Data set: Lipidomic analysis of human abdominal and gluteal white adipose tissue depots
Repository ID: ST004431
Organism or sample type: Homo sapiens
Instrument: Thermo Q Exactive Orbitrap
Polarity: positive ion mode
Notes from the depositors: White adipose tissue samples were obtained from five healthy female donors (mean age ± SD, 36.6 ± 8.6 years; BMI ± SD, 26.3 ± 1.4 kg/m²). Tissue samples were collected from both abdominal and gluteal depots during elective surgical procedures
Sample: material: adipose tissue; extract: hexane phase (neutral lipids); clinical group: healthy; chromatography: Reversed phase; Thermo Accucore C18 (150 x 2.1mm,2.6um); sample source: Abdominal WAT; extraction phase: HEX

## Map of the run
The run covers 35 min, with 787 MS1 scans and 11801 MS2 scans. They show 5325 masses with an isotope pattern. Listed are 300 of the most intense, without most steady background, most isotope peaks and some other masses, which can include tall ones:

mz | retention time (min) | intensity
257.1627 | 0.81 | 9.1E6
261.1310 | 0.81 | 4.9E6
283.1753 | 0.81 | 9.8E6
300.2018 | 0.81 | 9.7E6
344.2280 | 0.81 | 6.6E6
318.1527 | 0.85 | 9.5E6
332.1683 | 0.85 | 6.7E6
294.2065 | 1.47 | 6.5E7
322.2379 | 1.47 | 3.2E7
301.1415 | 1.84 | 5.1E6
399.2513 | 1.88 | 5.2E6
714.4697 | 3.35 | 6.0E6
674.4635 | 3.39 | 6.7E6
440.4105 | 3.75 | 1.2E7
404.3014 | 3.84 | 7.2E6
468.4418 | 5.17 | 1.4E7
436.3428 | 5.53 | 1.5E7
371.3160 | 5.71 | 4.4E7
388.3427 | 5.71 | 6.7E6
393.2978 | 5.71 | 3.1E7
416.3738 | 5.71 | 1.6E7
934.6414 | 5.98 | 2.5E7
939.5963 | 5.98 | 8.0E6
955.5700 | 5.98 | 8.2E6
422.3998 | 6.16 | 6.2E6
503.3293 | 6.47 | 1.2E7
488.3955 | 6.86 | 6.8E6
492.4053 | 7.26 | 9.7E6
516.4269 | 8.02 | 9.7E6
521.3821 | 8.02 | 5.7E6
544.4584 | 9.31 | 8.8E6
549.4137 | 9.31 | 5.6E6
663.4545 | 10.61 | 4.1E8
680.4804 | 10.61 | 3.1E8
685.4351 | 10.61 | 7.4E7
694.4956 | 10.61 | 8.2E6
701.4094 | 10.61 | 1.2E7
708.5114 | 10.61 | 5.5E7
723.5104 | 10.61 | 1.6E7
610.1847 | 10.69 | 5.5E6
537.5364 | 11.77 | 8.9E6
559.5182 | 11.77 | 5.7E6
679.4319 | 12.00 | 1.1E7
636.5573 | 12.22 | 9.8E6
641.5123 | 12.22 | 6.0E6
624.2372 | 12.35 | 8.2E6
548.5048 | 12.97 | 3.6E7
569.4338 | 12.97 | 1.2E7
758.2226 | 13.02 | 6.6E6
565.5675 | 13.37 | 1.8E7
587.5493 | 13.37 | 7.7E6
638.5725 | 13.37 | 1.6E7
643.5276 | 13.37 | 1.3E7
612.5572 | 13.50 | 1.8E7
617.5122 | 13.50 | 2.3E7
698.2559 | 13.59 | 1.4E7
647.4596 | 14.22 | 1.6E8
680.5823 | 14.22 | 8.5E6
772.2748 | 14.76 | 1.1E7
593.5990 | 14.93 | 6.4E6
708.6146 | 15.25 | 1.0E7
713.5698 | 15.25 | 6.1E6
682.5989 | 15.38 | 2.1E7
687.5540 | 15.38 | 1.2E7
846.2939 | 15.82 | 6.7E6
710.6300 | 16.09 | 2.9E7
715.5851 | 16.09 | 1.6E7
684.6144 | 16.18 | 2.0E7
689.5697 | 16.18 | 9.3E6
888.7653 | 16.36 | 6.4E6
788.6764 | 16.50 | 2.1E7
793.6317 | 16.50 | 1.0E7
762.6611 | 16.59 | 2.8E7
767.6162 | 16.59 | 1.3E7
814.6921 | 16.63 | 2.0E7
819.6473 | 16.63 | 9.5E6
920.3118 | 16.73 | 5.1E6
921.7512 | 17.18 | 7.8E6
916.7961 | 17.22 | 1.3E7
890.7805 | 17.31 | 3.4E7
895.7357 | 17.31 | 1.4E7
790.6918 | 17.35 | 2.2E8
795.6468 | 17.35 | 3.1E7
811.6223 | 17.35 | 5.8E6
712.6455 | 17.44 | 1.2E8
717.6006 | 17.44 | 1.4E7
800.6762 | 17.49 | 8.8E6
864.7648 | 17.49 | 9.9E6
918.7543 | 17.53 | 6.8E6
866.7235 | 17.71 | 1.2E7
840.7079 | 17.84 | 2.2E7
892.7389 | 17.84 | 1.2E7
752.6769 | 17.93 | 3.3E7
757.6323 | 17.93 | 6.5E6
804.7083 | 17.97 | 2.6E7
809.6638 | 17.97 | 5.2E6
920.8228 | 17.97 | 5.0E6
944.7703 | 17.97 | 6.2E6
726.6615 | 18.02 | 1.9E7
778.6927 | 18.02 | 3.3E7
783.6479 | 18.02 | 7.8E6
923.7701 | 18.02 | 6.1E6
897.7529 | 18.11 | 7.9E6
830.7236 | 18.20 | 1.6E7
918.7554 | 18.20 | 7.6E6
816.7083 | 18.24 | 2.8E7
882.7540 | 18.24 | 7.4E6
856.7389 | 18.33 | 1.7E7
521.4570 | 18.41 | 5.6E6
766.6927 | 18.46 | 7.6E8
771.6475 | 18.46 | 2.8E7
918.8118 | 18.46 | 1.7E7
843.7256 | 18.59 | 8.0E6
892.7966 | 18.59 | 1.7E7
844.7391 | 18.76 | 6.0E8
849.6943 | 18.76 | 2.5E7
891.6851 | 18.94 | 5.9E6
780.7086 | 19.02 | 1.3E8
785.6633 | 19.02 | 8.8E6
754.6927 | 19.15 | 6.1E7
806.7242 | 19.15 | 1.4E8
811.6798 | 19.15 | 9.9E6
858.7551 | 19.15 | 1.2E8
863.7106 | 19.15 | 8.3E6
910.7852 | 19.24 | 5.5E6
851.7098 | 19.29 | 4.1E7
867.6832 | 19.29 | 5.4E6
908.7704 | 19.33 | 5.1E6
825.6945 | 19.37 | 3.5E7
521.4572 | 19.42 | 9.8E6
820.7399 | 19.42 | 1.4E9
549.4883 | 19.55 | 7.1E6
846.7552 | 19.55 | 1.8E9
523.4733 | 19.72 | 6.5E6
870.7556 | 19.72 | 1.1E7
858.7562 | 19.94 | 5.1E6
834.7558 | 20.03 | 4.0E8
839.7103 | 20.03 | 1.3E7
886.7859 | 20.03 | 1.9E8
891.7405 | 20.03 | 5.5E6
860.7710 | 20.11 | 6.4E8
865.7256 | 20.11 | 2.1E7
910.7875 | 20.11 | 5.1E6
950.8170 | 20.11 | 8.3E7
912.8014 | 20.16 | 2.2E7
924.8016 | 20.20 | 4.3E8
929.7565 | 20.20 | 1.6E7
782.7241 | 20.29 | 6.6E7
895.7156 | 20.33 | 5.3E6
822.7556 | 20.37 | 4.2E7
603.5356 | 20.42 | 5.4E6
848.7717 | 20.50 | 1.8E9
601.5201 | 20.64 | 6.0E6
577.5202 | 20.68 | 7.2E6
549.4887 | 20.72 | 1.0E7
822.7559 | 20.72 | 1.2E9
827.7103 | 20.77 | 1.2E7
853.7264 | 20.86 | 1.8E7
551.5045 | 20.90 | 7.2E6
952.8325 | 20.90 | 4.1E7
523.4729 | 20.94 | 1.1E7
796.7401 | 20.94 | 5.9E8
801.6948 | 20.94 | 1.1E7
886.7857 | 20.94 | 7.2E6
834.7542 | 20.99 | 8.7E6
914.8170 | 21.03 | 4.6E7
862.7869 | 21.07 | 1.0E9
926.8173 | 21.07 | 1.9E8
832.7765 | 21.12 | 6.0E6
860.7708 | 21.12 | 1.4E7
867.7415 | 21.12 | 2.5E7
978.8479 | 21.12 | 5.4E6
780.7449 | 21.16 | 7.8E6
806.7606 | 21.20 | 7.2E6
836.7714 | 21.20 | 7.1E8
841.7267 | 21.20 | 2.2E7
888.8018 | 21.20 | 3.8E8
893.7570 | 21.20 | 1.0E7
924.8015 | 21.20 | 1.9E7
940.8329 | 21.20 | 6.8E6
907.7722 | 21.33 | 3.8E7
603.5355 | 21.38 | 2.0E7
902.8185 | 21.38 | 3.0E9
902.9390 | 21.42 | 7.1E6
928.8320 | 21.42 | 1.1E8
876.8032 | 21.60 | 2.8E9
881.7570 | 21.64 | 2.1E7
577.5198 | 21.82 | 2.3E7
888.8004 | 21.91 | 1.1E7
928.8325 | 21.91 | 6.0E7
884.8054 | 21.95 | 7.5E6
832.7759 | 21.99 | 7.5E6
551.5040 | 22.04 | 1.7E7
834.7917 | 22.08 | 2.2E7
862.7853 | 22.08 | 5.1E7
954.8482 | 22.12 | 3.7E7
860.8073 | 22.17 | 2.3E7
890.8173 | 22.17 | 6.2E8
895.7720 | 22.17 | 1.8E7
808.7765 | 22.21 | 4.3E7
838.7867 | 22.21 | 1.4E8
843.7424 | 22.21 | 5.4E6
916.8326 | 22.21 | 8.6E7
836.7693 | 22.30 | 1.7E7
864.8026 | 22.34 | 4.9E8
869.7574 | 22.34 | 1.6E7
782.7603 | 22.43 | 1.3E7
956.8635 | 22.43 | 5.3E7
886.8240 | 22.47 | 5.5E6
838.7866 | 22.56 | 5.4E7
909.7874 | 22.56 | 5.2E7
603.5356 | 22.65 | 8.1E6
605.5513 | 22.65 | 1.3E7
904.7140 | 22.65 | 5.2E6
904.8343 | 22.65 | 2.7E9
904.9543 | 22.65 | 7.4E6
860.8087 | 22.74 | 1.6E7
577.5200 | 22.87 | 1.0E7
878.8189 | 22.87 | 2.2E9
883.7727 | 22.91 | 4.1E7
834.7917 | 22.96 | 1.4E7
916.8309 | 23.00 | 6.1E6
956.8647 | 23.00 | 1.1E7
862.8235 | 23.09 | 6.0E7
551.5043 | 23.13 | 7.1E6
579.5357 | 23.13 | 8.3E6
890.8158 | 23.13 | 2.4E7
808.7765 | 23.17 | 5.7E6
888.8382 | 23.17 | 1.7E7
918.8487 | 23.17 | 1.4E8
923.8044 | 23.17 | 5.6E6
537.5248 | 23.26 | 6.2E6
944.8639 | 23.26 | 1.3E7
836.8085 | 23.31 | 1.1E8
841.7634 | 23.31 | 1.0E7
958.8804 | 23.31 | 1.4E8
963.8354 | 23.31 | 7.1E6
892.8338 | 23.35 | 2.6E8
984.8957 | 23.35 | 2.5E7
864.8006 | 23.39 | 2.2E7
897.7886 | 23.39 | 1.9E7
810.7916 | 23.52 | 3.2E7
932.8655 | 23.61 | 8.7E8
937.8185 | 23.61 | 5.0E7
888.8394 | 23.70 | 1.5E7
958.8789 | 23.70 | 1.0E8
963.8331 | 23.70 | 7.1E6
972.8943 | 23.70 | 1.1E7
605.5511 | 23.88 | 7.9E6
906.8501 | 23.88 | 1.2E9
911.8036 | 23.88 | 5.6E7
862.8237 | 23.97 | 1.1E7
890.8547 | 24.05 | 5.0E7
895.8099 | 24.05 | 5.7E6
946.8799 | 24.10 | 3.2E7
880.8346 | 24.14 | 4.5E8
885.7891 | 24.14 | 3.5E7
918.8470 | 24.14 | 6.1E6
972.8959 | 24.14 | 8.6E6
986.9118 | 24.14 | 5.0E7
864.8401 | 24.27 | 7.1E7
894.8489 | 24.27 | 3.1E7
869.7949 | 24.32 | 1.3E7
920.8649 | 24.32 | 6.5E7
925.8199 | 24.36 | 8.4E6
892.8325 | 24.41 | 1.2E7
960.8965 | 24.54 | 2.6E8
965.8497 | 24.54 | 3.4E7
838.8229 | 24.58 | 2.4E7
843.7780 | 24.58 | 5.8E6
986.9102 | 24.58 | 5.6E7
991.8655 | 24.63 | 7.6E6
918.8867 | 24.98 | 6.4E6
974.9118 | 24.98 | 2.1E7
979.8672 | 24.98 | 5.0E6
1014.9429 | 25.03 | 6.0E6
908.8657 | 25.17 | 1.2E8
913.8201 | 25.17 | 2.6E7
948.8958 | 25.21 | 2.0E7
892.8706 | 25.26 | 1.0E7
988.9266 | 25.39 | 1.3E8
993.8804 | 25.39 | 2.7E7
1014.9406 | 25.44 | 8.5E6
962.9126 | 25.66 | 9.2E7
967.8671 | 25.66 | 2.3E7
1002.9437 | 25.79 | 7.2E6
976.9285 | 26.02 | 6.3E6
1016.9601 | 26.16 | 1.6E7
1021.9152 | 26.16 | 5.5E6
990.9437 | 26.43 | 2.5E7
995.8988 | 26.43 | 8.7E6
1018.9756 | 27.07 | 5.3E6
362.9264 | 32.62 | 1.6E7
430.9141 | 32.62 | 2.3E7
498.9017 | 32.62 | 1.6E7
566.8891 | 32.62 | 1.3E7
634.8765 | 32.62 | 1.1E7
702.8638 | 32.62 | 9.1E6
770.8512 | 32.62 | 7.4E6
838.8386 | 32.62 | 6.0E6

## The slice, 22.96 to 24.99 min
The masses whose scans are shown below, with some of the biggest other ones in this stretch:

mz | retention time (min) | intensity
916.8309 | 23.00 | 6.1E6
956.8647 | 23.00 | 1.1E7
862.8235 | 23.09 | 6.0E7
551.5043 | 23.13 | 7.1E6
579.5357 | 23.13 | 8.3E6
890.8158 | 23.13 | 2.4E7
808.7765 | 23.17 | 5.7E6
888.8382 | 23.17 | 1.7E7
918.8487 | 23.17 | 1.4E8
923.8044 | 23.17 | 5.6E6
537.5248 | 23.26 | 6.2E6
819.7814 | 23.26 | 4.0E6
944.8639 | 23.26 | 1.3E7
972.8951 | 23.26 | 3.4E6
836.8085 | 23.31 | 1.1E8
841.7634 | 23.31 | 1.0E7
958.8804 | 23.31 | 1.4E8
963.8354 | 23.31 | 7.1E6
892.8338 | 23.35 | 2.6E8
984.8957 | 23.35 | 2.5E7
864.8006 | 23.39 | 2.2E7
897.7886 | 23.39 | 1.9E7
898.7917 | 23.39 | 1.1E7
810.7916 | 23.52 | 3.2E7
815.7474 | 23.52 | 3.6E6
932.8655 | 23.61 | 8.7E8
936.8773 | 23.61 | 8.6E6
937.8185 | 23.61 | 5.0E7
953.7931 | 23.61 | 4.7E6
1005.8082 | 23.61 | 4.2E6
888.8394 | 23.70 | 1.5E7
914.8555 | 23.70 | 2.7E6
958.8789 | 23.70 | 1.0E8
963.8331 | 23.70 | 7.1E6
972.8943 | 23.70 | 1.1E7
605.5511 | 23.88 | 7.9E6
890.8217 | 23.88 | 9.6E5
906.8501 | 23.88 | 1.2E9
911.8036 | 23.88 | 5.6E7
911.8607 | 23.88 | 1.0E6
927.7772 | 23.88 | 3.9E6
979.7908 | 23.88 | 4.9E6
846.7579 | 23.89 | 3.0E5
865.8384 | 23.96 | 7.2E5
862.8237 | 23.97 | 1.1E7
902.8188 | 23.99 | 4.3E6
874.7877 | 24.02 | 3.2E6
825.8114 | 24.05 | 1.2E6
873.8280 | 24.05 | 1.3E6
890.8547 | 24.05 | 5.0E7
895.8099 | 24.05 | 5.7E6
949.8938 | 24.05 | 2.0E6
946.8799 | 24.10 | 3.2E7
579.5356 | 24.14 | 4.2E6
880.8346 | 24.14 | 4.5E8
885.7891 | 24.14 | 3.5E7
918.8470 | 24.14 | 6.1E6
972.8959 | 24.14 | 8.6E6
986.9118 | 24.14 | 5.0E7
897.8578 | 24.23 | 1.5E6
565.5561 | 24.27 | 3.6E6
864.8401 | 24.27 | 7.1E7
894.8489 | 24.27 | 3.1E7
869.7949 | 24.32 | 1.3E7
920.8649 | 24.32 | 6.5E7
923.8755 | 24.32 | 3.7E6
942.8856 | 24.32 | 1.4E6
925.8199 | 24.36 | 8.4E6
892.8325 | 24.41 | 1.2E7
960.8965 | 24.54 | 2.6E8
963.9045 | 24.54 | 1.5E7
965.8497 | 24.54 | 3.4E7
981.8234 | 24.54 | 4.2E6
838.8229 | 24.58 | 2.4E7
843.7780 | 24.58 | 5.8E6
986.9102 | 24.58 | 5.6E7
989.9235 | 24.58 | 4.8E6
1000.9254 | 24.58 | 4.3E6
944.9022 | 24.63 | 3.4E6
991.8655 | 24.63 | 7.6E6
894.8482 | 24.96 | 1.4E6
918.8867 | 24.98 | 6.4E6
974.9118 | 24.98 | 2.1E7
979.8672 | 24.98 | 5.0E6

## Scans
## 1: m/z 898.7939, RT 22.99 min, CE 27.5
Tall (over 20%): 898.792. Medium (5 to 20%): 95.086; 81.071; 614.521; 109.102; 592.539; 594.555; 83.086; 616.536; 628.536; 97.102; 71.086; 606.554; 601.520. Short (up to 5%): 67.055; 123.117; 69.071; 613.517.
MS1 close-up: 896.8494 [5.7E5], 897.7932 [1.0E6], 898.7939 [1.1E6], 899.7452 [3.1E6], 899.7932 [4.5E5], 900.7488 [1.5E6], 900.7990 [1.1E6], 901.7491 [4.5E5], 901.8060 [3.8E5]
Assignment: Tentative composition C56H106NaO6+.

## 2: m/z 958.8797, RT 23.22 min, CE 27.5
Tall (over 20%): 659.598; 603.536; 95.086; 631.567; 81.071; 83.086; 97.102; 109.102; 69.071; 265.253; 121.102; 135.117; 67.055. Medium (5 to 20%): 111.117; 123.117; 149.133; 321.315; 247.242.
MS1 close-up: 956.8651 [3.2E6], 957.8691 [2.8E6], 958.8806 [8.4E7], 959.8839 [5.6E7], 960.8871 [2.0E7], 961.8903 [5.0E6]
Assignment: triacylglycerol; TG 58:3; C61H112O6; [M+NH4]+.
Peak assignments:
67.055 C5H7+
69.071 C5H9+
81.071 C6H9+
83.086 C6H11+
95.086 C7H11+
97.102 C7H13+
109.102 C8H13+
111.117 C8H15+
149.133 C11H17+
247.242 C18H31+
265.253 C18H33O+
603.536 C39H71O4+
631.567 C41H75O4+
659.598 C43H79O4+

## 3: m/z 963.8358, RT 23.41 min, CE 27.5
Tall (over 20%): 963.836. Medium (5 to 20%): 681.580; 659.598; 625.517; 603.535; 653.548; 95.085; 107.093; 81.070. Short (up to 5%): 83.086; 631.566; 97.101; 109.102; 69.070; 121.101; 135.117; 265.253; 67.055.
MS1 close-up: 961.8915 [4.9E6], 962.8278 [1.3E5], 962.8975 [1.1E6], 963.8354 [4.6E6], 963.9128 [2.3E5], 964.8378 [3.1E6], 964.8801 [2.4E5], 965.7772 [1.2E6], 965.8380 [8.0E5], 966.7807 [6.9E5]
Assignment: Elutes with scan 2, and together they fit one molecule, C61H112O6, as [M+NH4]+ there and [M+Na]+ here. So this ion is probably C61H112NaO6+.
Peak assignments:
67.055 C5H7+
69.070 C5H9+
81.070 C6H9+
83.086 C6H11+
95.085 C7H11+
97.101 C7H13+
109.102 C8H13+
603.535 C37H72NaO4+
631.566 C39H76NaO4+
963.836 C61H112NaO6+ precursor

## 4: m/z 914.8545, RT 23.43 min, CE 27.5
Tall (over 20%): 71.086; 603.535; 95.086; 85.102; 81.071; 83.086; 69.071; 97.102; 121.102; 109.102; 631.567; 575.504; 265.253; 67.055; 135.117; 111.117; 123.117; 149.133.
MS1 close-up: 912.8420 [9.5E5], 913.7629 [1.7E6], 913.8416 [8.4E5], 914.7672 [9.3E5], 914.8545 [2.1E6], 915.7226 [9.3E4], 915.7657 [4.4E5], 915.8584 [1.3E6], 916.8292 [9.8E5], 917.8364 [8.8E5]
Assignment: Likely formula C59H108O5 ([M+NH4]+, ion C59H112NO5+). Likely class: Glycerolipids.
Peak assignments:
67.055 C5H7+
69.071 C5H9+
71.086 C5H11+
81.071 C6H9+
83.086 C6H11+
85.102 C6H13+
95.086 C7H11+
97.102 C7H13+
109.102 C8H13+
111.117 C8H15+
149.133 C11H17+
265.253 C18H33O+
575.504 C37H67O4+
603.535 C39H71O4+
631.567 C41H75O4+

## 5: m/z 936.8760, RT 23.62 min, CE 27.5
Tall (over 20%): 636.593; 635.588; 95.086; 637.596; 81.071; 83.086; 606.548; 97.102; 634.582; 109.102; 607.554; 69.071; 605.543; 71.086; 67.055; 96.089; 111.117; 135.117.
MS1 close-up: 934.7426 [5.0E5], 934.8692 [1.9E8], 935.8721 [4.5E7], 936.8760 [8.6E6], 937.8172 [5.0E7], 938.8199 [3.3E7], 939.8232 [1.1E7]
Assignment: Low-mass fragments fit 111.117 C8H15+, 109.102 C8H13+, 97.102 C7H13+, 95.086 C7H11+, 83.086 C6H11+, 81.071 C6H9+, 71.086 C5H11+, 69.071 C5H9+, 67.055 C5H7+.

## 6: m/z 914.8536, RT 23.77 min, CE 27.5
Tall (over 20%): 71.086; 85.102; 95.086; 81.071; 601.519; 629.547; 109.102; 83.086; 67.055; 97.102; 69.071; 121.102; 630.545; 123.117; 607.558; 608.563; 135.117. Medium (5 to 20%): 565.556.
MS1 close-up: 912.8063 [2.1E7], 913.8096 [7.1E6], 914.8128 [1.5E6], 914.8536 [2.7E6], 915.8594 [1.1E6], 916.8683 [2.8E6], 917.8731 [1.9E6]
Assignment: Ion formula C59H112NO5+; adduct and structure open. Another ion of the same compound would help confirm this.
Peak assignments:
67.055 C5H7+
69.071 C5H9+
71.086 C5H11+
81.071 C6H9+
83.086 C6H11+
85.102 C6H13+
95.086 C7H11+
97.102 C7H13+
109.102 C8H13+
565.556 C37H73O3+
608.563 C38H74NO4+

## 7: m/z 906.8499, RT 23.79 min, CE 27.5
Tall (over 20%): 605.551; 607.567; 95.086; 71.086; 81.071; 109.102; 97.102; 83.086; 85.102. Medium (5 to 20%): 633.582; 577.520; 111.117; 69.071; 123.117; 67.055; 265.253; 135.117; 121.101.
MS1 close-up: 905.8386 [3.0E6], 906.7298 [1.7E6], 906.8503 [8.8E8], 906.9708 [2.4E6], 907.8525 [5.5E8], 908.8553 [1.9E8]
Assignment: triacylglycerol; TG 54:1; C57H108O6; [M+NH4]+.
Peak assignments:
67.055 C5H7+
69.071 C5H9+
71.086 C5H11+
81.071 C6H9+
83.086 C6H11+
85.102 C6H13+
95.086 C7H11+
97.102 C7H13+
109.102 C8H13+
111.117 C8H15+
605.551 C39H73O4+
607.567 C39H75O4+

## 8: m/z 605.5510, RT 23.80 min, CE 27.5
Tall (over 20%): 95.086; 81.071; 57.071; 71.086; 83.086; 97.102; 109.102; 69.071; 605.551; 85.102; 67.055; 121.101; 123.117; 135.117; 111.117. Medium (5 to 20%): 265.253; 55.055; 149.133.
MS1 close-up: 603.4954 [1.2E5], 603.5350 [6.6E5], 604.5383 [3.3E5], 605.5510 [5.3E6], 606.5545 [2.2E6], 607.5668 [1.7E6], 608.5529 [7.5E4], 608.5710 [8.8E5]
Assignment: Elutes with scan 7, which has this ion among its fragments, so it may be a piece broken off in the ion source. From this scan alone: Ion formula C39H73O4+; adduct and structure open. Likely class: Glycerolipids.
Peak assignments:
55.055 C4H7+
57.071 C4H9+
67.055 C5H7+
69.071 C5H9+
71.086 C5H11+
81.071 C6H9+
83.086 C6H11+
85.102 C6H13+
95.086 C7H11+
97.102 C7H13+
109.102 C8H13+
111.117 C8H15+
149.133 C11H17+
605.551 C39H73O4+ precursor

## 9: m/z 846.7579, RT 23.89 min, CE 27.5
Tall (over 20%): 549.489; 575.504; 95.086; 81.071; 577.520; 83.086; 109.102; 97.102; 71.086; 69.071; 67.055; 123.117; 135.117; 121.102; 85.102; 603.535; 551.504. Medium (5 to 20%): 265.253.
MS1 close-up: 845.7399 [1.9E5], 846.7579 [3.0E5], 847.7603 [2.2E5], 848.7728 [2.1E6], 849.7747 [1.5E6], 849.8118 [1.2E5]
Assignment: Tentative composition C53H100NO6+.
Peak assignments:
67.055 C5H7+
69.071 C5H9+
71.086 C5H11+
81.071 C6H9+
83.086 C6H11+
85.102 C6H13+
95.086 C7H11+
97.102 C7H13+
109.102 C8H13+
265.253 C18H33O+
549.489 C35H65O4+
575.504 C37H67O4+

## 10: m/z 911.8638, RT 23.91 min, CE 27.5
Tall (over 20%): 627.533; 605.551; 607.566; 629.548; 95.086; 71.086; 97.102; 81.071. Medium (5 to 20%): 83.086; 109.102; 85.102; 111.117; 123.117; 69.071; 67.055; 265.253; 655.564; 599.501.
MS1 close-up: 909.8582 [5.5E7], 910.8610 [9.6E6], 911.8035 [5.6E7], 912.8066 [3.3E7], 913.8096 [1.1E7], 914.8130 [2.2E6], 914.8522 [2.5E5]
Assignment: Low-mass fragments fit 111.117 C8H15+, 109.102 C8H13+, 97.102 C7H13+, 95.086 C7H11+, 85.102 C6H13+, 83.086 C6H11+, 81.071 C6H9+, 71.086 C5H11+, 69.071 C5H9+, 67.055 C5H7+. The spectrum may be mixed.

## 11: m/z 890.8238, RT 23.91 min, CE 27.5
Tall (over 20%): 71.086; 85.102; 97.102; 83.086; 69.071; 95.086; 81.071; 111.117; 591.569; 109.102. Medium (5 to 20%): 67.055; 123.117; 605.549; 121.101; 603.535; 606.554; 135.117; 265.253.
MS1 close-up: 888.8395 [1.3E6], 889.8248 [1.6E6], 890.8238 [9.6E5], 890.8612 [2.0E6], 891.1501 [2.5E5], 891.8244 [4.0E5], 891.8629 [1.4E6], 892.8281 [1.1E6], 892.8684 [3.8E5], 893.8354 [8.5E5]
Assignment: Tentative composition C57H109O6+. The spectrum may be mixed.

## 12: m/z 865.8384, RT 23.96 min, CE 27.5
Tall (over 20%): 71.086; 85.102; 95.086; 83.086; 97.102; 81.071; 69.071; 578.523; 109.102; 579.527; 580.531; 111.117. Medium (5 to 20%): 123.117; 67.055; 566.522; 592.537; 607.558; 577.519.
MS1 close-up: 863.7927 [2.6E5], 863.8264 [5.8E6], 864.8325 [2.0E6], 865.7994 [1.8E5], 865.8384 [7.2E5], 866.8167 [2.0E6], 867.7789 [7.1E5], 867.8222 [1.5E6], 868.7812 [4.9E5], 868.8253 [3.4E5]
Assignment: Low-mass fragments fit 111.117 C8H15+, 109.102 C8H13+, 97.102 C7H13+, 95.086 C7H11+, 85.102 C6H13+, 83.086 C6H11+, 81.071 C6H9+, 71.086 C5H11+, 69.071 C5H9+, 67.055 C5H7+.

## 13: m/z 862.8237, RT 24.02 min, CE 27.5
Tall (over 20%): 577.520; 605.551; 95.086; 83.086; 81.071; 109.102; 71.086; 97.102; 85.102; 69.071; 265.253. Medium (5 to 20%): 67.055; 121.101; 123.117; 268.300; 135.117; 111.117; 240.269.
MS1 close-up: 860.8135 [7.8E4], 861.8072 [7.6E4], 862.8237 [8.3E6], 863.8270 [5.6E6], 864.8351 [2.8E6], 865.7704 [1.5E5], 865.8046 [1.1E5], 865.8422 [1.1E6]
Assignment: Tentative composition C55H108NO5+.
Peak assignments:
67.055 C5H7+
69.071 C5H9+
71.086 C5H11+
81.071 C6H9+
83.086 C6H11+
85.102 C6H13+
95.086 C7H11+
97.102 C7H13+
109.102 C8H13+
111.117 C8H15+
240.269 C16H34N+
577.520 C37H69O4+
605.551 C39H73O4+

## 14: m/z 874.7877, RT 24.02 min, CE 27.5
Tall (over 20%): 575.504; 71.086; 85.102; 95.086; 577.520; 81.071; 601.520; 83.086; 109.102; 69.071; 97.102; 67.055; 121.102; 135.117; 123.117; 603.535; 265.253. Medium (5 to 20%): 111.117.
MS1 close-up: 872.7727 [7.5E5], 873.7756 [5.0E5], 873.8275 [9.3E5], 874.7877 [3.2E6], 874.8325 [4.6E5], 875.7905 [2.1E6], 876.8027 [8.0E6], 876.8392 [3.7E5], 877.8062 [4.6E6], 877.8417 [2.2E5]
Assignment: Tentative composition C55H104NO6+.
Peak assignments:
67.055 C5H7+
69.071 C5H9+
71.086 C5H11+
81.071 C6H9+
83.086 C6H11+
85.102 C6H13+
95.086 C7H11+
97.102 C7H13+
109.102 C8H13+
111.117 C8H15+
575.504 C37H67O4+
577.520 C37H69O4+
603.535 C39H71O4+

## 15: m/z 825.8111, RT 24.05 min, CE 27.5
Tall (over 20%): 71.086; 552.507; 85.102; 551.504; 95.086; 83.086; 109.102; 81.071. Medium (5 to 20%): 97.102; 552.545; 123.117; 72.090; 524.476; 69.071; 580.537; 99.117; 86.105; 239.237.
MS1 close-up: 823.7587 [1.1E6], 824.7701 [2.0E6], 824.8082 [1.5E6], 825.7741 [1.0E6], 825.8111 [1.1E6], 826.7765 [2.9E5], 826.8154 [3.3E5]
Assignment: Tentative composition C52H106NO5+.

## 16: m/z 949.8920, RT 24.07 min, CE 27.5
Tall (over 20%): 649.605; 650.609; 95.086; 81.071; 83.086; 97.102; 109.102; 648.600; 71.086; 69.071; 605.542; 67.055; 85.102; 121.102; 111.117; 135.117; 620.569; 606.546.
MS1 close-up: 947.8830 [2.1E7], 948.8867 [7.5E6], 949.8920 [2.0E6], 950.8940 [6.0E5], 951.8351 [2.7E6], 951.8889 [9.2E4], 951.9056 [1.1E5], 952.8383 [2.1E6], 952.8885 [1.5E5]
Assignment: Ion formula C59H117N2O6+; adduct and structure open. Another ion of the same compound would help confirm this.
Peak assignments:
67.055 C5H7+
69.071 C5H9+
71.086 C5H11+
81.071 C6H9+
83.086 C6H11+
85.102 C6H13+
95.086 C7H11+
97.102 C7H13+
109.102 C8H13+
111.117 C8H15+
605.542 C38H71NO4+•
606.546 C38H72NO4+
650.609 C41H80NO4+

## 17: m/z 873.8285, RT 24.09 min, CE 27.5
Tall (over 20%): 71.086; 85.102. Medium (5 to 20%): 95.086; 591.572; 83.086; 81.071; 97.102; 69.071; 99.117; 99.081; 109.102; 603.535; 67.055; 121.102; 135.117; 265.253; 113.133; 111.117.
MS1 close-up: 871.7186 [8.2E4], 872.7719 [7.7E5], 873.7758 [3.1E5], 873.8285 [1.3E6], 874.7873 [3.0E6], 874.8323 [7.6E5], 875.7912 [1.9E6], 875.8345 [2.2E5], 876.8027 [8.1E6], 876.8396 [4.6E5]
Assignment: Tentative composition C57H109O5+.
Peak assignments:
67.055 C5H7+
69.071 C5H9+
71.086 C5H11+
81.071 C6H9+
83.086 C6H11+
85.102 C6H13+
95.086 C7H11+
97.102 C7H13+
99.081 C6H11O+
99.117 C7H15+
109.102 C8H13+
111.117 C8H15+
113.133 C8H17+
591.572 C39H75O3+

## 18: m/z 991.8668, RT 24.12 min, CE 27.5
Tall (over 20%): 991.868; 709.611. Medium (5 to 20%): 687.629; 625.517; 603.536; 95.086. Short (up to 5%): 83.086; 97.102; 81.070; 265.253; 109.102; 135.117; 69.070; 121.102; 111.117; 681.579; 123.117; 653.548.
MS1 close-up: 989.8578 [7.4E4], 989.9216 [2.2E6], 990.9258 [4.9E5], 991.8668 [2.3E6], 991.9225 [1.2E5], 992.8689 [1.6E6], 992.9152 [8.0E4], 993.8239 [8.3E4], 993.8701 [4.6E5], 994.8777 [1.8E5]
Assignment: Tentative composition C63H116NaO6+.
Peak assignments:
69.070 C5H9+
81.070 C6H9+
83.086 C6H11+
95.086 C7H11+
97.102 C7H13+
109.102 C8H13+
111.117 C8H15+
265.253 C18H33O+
625.517 C39H70NaO4+
687.629 C43H84NaO4+
709.611 C45H82NaO4+
991.868 C63H116NaO6+ precursor

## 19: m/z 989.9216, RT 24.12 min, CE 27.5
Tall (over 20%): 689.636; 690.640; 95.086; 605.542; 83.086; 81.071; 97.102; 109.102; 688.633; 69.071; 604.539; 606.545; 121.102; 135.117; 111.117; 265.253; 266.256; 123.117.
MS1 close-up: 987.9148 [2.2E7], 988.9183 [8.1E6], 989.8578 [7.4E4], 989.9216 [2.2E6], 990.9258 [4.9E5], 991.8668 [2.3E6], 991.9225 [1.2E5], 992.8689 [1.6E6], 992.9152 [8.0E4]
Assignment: Ion formula C62H121N2O6+; adduct and structure open. Another ion of the same compound would help confirm this.
Peak assignments:
69.071 C5H9+
81.071 C6H9+
83.086 C6H11+
95.086 C7H11+
97.102 C7H13+
109.102 C8H13+
111.117 C8H15+
265.253 C18H33O+
605.542 C38H71NO4+•
689.636 C44H83NO4+•

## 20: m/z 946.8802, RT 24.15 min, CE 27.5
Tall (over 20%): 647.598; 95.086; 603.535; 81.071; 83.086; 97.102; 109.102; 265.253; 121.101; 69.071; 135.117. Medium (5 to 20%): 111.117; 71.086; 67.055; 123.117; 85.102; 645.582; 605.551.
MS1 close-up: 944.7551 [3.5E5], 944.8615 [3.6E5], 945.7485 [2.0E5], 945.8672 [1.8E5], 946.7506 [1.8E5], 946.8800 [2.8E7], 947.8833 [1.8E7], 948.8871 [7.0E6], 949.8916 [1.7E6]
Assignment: Level 3: TG 57:2 | C60H112O6 | [M+NH4]+.
Peak assignments:
67.055 C5H7+
69.071 C5H9+
71.086 C5H11+
81.071 C6H9+
83.086 C6H11+
85.102 C6H13+
95.086 C7H11+
97.102 C7H13+
109.102 C8H13+
111.117 C8H15+
603.535 C39H71O4+
605.551 C39H73O4+
647.598 C42H79O4+

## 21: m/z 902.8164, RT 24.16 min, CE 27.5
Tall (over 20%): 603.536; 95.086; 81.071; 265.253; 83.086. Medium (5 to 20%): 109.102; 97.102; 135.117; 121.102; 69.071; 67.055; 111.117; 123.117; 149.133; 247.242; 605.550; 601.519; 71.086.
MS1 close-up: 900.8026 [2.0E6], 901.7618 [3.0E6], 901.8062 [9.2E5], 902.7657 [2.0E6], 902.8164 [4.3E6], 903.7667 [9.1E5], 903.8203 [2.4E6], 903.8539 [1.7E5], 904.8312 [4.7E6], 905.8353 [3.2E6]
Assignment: Ion formula C55H109NNaO6+; adduct and structure open. Another ion of the same compound would help confirm this.
Peak assignments:
67.055 C5H7+
69.071 C5H9+
71.086 C5H11+
81.071 C6H9+
83.086 C6H11+
95.086 C7H11+
97.102 C7H13+
109.102 C8H13+
111.117 C8H15+
149.133 C11H17+
247.242 C18H31+
601.519 C37H70NaO4+
603.536 C37H72NaO4+
605.550 C37H74NaO4+

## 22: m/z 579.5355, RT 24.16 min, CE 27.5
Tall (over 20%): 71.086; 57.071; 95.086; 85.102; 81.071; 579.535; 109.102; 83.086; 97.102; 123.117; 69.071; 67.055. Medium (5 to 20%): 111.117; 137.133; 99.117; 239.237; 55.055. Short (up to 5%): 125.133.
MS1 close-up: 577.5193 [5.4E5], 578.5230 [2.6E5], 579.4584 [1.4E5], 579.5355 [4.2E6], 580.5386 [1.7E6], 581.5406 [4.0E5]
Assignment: Ion formula C37H71O4+; adduct and structure open. Likely class: Glycerolipids.
Peak assignments:
55.055 C4H7+
57.071 C4H9+
67.055 C5H7+
69.071 C5H9+
71.086 C5H11+
81.071 C6H9+
83.086 C6H11+
85.102 C6H13+
95.086 C7H11+
97.102 C7H13+
99.117 C7H15+
109.102 C8H13+
111.117 C8H15+
125.133 C9H17+
137.133 C10H17+
239.237 C16H31O+
579.535 C37H71O4+ precursor

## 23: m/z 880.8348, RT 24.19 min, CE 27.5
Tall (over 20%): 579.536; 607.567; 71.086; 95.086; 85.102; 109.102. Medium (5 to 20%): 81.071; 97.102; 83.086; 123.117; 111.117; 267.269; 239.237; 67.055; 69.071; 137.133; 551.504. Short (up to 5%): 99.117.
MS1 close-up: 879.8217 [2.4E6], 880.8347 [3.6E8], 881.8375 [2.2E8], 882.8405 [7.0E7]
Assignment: [M+NH4]+ of TG 52:0, C55H106O6 (rule-based lipid annotation). Only the total of carbons and double bonds is known.
Peak assignments:
67.055 C5H7+
69.071 C5H9+
71.086 C5H11+
81.071 C6H9+
83.086 C6H11+
85.102 C6H13+
95.086 C7H11+
97.102 C7H13+
109.102 C8H13+
111.117 C8H15+
137.133 C10H17+
239.237 C16H31O+
267.269 C18H35O+
551.504 C35H67O4+
579.536 C37H71O4+
607.567 C39H75O4+

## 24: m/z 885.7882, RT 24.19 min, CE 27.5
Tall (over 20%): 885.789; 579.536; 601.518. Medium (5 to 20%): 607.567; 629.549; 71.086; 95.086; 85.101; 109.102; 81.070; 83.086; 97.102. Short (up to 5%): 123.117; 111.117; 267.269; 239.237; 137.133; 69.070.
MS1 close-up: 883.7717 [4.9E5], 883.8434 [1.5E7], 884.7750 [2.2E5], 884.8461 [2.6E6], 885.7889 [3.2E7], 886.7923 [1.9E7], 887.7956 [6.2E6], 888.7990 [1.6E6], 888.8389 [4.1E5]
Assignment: Elutes with scan 23, and together they fit one molecule, C55H106O6, as [M+NH4]+ there and [M+Na]+ here. The ion is then C55H106NaO6+.
Peak assignments:
69.070 C5H9+
71.086 C5H11+
81.070 C6H9+
83.086 C6H11+
85.101 C6H13+
95.086 C7H11+
97.102 C7H13+
109.102 C8H13+
111.117 C8H15+
137.133 C10H17+
239.237 C16H31O+
267.269 C18H35O+
601.518 C37H70NaO4+
629.549 C39H74NaO4+
885.789 C55H106NaO6+ precursor

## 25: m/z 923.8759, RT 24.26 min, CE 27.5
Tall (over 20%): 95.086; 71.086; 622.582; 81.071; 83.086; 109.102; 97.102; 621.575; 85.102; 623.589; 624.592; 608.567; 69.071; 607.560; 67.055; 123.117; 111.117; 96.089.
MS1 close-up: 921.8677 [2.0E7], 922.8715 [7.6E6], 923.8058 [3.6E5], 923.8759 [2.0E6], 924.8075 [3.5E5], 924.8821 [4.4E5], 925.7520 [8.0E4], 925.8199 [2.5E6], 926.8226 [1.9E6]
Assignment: Ion formula C57H115N2O6+; adduct and structure open. Another ion of the same compound would help confirm this.
Peak assignments:
67.055 C5H7+
69.071 C5H9+
71.086 C5H11+
81.071 C6H9+
83.086 C6H11+
85.102 C6H13+
95.086 C7H11+
97.102 C7H13+
109.102 C8H13+
111.117 C8H15+

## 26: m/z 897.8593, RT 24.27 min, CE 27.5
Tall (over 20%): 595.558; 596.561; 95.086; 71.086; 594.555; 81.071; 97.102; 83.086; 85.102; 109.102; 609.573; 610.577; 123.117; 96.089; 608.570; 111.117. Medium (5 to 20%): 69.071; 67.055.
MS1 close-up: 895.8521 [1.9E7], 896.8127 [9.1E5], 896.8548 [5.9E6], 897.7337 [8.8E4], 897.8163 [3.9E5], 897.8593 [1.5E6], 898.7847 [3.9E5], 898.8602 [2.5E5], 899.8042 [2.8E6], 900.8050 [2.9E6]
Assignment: Ion formula C55H113N2O6+; adduct and structure open. Another ion of the same compound would help confirm this.
Peak assignments:
67.055 C5H7+
69.071 C5H9+
71.086 C5H11+
81.071 C6H9+
83.086 C6H11+
85.102 C6H13+
95.086 C7H11+
97.102 C7H13+
109.102 C8H13+
111.117 C8H15+

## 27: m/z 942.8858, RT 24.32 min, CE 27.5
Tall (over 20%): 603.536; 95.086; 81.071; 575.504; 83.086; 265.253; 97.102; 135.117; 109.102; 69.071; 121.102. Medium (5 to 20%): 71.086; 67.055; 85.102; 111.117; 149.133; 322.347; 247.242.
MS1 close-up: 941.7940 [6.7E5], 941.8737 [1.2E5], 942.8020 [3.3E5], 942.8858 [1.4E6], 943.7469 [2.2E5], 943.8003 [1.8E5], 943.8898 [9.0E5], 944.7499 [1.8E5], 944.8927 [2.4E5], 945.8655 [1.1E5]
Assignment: Ion formula C61H116NO5+; adduct and structure open. Another ion of the same compound would help confirm this.
Peak assignments:
67.055 C5H7+
69.071 C5H9+
71.086 C5H11+
81.071 C6H9+
83.086 C6H11+
85.102 C6H13+
95.086 C7H11+
97.102 C7H13+
109.102 C8H13+
111.117 C8H15+
149.133 C11H17+
247.242 C18H31+
265.253 C18H33O+
322.347 C22H44N+
575.504 C37H67O4+
603.536 C39H71O4+

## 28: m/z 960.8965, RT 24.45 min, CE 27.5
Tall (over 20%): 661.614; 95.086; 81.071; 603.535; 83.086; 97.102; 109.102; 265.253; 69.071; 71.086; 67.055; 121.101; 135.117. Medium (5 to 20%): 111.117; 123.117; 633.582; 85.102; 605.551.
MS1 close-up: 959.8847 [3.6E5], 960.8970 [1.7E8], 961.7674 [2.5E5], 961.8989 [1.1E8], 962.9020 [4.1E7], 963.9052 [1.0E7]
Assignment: Lipid: TG 58:2 (C61H114O6, [M+NH4]+). Sum composition; the individual chains are not resolved.
Peak assignments:
67.055 C5H7+
69.071 C5H9+
71.086 C5H11+
81.071 C6H9+
83.086 C6H11+
85.102 C6H13+
95.086 C7H11+
97.102 C7H13+
109.102 C8H13+
111.117 C8H15+
603.535 C39H71O4+
605.551 C39H73O4+
661.614 C43H81O4+

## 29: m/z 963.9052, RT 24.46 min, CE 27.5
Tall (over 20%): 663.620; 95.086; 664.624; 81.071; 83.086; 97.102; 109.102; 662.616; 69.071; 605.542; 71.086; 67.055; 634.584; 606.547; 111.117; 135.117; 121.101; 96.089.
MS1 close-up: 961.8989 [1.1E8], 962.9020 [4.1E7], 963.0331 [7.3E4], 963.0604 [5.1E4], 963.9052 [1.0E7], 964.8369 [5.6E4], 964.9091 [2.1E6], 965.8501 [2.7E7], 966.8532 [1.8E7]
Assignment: Ion formula C60H119N2O6+; adduct and structure open. Another ion of the same compound would help confirm this.
Peak assignments:
67.055 C5H7+
69.071 C5H9+
71.086 C5H11+
81.071 C6H9+
83.086 C6H11+
95.086 C7H11+
97.102 C7H13+
109.102 C8H13+
111.117 C8H15+
605.542 C38H71NO4+•
606.547 C38H72NO4+

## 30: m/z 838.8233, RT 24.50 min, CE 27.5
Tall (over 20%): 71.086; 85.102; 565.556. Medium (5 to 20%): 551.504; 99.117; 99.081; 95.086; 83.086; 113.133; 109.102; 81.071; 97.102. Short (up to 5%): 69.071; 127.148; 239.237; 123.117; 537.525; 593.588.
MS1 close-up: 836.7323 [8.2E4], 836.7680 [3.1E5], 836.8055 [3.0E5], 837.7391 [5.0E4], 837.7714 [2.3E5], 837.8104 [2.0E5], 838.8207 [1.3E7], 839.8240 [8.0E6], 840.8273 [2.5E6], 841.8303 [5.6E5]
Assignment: Tentative composition C53H108NO5+.
Peak assignments:
69.071 C5H9+
71.086 C5H11+
81.071 C6H9+
83.086 C6H11+
85.102 C6H13+
95.086 C7H11+
97.102 C7H13+
99.081 C6H11O+
99.117 C7H15+
109.102 C8H13+
113.133 C8H17+
127.148 C9H19+
565.556 C37H73O3+

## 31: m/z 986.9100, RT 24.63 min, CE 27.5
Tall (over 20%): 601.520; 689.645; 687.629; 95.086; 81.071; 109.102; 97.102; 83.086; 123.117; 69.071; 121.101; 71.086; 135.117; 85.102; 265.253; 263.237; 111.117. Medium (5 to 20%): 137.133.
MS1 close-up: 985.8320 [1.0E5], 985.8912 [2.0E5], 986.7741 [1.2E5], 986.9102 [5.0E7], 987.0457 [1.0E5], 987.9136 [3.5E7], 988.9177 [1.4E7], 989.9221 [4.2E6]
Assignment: Lipid: TG 60:3 (C63H116O6, [M+NH4]+).
Peak assignments:
69.071 C5H9+
71.086 C5H11+
81.071 C6H9+
83.086 C6H11+
85.102 C6H13+
95.086 C7H11+
97.102 C7H13+
109.102 C8H13+
111.117 C8H15+
137.133 C10H17+
263.237 C18H31O+
601.520 C39H69O4+
687.629 C45H83O4+

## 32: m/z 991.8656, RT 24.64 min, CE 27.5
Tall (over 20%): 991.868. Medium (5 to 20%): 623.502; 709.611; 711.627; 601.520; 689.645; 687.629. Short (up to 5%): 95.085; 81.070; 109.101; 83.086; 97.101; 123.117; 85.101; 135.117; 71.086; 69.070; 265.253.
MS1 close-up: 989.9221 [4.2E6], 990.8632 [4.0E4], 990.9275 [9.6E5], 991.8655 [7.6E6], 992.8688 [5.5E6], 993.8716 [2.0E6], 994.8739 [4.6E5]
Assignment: Comes out with scan 31, and together they fit one molecule, C63H116O6, as [M+NH4]+ there and [M+Na]+ here. So this ion is probably C63H116NaO6+.
Peak assignments:
69.070 C5H9+
71.086 C5H11+
81.070 C6H9+
83.086 C6H11+
85.101 C6H13+
95.085 C7H11+
97.101 C7H13+
109.101 C8H13+
265.253 C18H33O+
623.502 C39H68NaO4+
689.645 C43H86NaO4+
991.868 C63H116NaO6+ precursor

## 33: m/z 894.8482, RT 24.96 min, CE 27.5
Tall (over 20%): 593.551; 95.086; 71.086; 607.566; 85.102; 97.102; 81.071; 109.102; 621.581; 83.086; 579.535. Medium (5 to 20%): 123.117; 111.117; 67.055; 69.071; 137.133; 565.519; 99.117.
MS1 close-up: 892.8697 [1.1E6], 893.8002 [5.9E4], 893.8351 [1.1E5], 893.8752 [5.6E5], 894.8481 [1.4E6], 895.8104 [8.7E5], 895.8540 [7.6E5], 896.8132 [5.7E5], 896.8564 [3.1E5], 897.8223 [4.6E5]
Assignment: triacylglycerol; TG 53:0; C56H108O6; [M+NH4]+.
Peak assignments:
67.055 C5H7+
69.071 C5H9+
71.086 C5H11+
81.071 C6H9+
83.086 C6H11+
85.102 C6H13+
95.086 C7H11+
97.102 C7H13+
99.117 C7H15+
109.102 C8H13+
111.117 C8H15+
137.133 C10H17+
579.535 C37H71O4+

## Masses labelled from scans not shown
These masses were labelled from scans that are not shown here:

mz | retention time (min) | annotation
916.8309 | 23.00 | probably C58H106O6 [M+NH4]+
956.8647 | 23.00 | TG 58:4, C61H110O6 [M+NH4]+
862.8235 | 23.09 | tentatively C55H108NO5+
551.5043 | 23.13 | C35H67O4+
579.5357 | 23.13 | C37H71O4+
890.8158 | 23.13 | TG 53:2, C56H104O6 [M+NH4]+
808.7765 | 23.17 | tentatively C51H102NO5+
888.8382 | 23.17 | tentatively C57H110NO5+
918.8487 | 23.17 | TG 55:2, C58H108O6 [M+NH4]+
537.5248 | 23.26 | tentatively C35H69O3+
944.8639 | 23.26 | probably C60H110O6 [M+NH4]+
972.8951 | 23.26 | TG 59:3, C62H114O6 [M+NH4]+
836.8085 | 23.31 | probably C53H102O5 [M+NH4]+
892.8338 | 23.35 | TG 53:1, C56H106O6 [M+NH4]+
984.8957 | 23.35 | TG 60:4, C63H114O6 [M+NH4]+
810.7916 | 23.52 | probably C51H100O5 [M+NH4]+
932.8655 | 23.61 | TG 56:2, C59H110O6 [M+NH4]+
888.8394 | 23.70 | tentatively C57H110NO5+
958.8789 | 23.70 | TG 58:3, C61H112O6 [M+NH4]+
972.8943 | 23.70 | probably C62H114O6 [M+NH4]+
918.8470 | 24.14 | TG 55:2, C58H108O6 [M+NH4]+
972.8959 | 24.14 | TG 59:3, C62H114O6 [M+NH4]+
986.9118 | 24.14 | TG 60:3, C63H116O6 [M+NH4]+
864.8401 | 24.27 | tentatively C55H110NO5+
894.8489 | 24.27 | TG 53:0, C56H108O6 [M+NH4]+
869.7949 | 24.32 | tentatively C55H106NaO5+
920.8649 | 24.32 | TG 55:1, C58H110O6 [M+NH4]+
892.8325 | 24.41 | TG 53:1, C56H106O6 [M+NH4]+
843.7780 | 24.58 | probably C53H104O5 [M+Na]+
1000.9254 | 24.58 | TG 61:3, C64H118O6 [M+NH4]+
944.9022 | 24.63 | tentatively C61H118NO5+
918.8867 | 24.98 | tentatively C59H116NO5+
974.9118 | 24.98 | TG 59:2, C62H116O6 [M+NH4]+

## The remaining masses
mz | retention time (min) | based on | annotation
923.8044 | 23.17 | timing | probably [M+Na]+ of the molecule that gives 918.8487 (TG 55:2)
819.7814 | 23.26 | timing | probably [M+H]+ of the molecule that gives 836.8085 (C53H102O5)
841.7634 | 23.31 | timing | probably [M+Na]+ of the molecule that gives 836.8085 (C53H102O5)
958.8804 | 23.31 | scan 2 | TG 58:3, C61H112O6 [M+NH4]+
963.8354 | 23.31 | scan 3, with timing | probably [M+Na]+ of the molecule that gives 958.8804 (TG 58:3)
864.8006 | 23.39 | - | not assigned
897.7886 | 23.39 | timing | probably [M+Na]+ of the molecule that gives 892.8338 (TG 53:1)
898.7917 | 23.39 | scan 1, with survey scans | probably an isotope peak of 897.7886
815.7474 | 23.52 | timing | probably [M+Na]+ of the molecule that gives 810.7916 (C51H100O5)
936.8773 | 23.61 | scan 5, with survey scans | probably an isotope peak of 932.8655
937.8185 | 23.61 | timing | probably [M+Na]+ of the molecule that gives 932.8655 (TG 56:2)
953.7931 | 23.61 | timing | probably [M+K]+ of the molecule that gives 932.8655 (TG 56:2)
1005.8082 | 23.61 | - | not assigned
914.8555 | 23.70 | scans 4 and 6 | probably C59H108O5 [M+NH4]+
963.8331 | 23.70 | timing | probably [M+Na]+ of the molecule that gives 958.8789 (TG 58:3)
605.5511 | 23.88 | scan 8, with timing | C39H73O4+, probably an in-source fragment of the molecule that gives 906.8501 (TG 54:1)
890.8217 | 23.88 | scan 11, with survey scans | probably an isotope peak of 889.8250
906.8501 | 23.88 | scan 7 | TG 54:1, C57H108O6 [M+NH4]+
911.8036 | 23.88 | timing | probably [M+Na]+ of the molecule that gives 906.8501 (TG 54:1)
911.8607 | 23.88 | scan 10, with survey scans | probably an isotope peak of 906.8501
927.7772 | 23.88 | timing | probably [M+K]+ of the molecule that gives 906.8501 (TG 54:1)
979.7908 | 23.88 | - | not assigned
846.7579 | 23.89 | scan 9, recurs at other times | tentatively C53H100NO6+ (perhaps background, or a peak's tail)
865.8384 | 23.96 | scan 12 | not assigned
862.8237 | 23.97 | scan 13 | tentatively C55H108NO5+
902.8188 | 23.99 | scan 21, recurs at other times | probably C55H109NNaO6+ (perhaps background, or a peak's tail)
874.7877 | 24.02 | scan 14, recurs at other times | tentatively C55H104NO6+ (perhaps background, or a peak's tail)
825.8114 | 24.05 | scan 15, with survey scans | probably an isotope peak of 824.8082
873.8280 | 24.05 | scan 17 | tentatively C57H109O5+, which with 895.8099 and 890.8547 fits [M+H]+ of C57H108O5
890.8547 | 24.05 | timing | probably [M+NH4]+ of the molecule that gives 873.8280 (tentatively C57H108O5)
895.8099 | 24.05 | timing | probably [M+Na]+ of the molecule that gives 873.8280 (tentatively C57H108O5)
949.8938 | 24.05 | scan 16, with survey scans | probably an isotope peak of 946.8799, and not the ion that its scan alone suggests
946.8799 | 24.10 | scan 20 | TG 57:2, C60H112O6 [M+NH4]+
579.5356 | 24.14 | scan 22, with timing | C37H71O4+, probably an in-source fragment of the molecule that gives 880.8346 (TG 52:0)
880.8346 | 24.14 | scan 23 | TG 52:0, C55H106O6 [M+NH4]+
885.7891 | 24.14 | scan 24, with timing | probably [M+Na]+ of the molecule that gives 880.8346 (TG 52:0)
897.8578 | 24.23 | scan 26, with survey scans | probably an isotope peak of 894.8489, and not the ion that its scan alone suggests
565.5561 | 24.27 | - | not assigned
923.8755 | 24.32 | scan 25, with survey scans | probably an isotope peak of 920.8649, and not the ion that its scan alone suggests
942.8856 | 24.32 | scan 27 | probably C61H116NO5+
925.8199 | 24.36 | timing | probably [M+Na]+ of the molecule that gives 920.8649 (TG 55:1)
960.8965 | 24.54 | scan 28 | TG 58:2, C61H114O6 [M+NH4]+
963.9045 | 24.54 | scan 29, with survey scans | probably an isotope peak of 960.8965, and not the ion that its scan alone suggests
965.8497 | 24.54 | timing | probably [M+Na]+ of the molecule that gives 960.8965 (TG 58:2)
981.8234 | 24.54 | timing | probably [M+K]+ of the molecule that gives 960.8965 (TG 58:2)
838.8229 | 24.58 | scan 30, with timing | probably [M+NH4]+ of the molecule that gives 843.7780 (C53H104O5)
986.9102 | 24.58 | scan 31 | TG 60:3, C63H116O6 [M+NH4]+
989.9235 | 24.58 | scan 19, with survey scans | probably an isotope peak of 986.9102, and not the ion that its scan alone suggests
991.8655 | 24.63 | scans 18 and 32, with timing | probably [M+Na]+ of the molecule that gives 986.9102 (TG 60:3)
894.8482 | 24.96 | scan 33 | TG 53:0, C56H108O6 [M+NH4]+
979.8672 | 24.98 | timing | probably [M+Na]+ of the molecule that gives 974.9118 (TG 59:2)

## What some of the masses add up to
- At 23.17 min, 2 masses probably come from one molecule, TG 55:2 (C58H108O6): 918.8487 [M+NH4]+ and 923.8044 [M+Na]+.
- At 23.31 min, 2 masses probably come from one molecule, TG 58:3 (C61H112O6): 958.8804 [M+NH4]+ and 963.8354 [M+Na]+.
- At 23.31 min, 3 masses probably come from one molecule, C53H102O5: 836.8085 [M+NH4]+, 819.7814 [M+H]+ and 841.7634 [M+Na]+.
- At 23.35 min, 2 masses probably come from one molecule, TG 53:1 (C56H106O6): 892.8338 [M+NH4]+ and 897.7886 [M+Na]+.
- At 23.52 min, 2 masses probably come from one molecule, C51H100O5: 810.7916 [M+NH4]+ and 815.7474 [M+Na]+.
- At 23.61 min, 3 masses probably come from one molecule, TG 56:2 (C59H110O6): 932.8655 [M+NH4]+, 937.8185 [M+Na]+ and 953.7931 [M+K]+.
- At 23.70 min, 2 masses probably come from one molecule, TG 58:3 (C61H112O6): 958.8789 [M+NH4]+ and 963.8331 [M+Na]+.
- At 23.88 min, 4 masses probably come from one molecule, TG 54:1 (C57H108O6): 906.8501 [M+NH4]+, 911.8036 [M+Na]+, 927.7772 [M+K]+ and 605.5511 fragment.
- At 24.05 min, 3 masses probably come from one molecule, C57H108O5: 873.8280 [M+H]+, 895.8099 [M+Na]+ and 890.8547 [M+NH4]+.
- At 24.14 min, 3 masses probably come from one molecule, TG 52:0 (C55H106O6): 880.8346 [M+NH4]+, 885.7891 [M+Na]+ and 579.5356 fragment.
- At 24.32 min, 2 masses probably come from one molecule, TG 55:1 (C58H110O6): 920.8649 [M+NH4]+ and 925.8199 [M+Na]+.
- At 24.54 min, 3 masses probably come from one molecule, TG 58:2 (C61H114O6): 960.8965 [M+NH4]+, 965.8497 [M+Na]+ and 981.8234 [M+K]+.
- At 24.58 min, 2 masses probably come from one molecule, TG 60:3 (C63H116O6): 986.9102 [M+NH4]+ and 991.8655 [M+Na]+.
- At 24.58 min, 2 masses probably come from one molecule, C53H104O5: 843.7780 [M+Na]+ and 838.8229 [M+NH4]+.
- At 24.98 min, 2 masses probably come from one molecule, TG 59:2 (C62H116O6): 974.9118 [M+NH4]+ and 979.8672 [M+Na]+.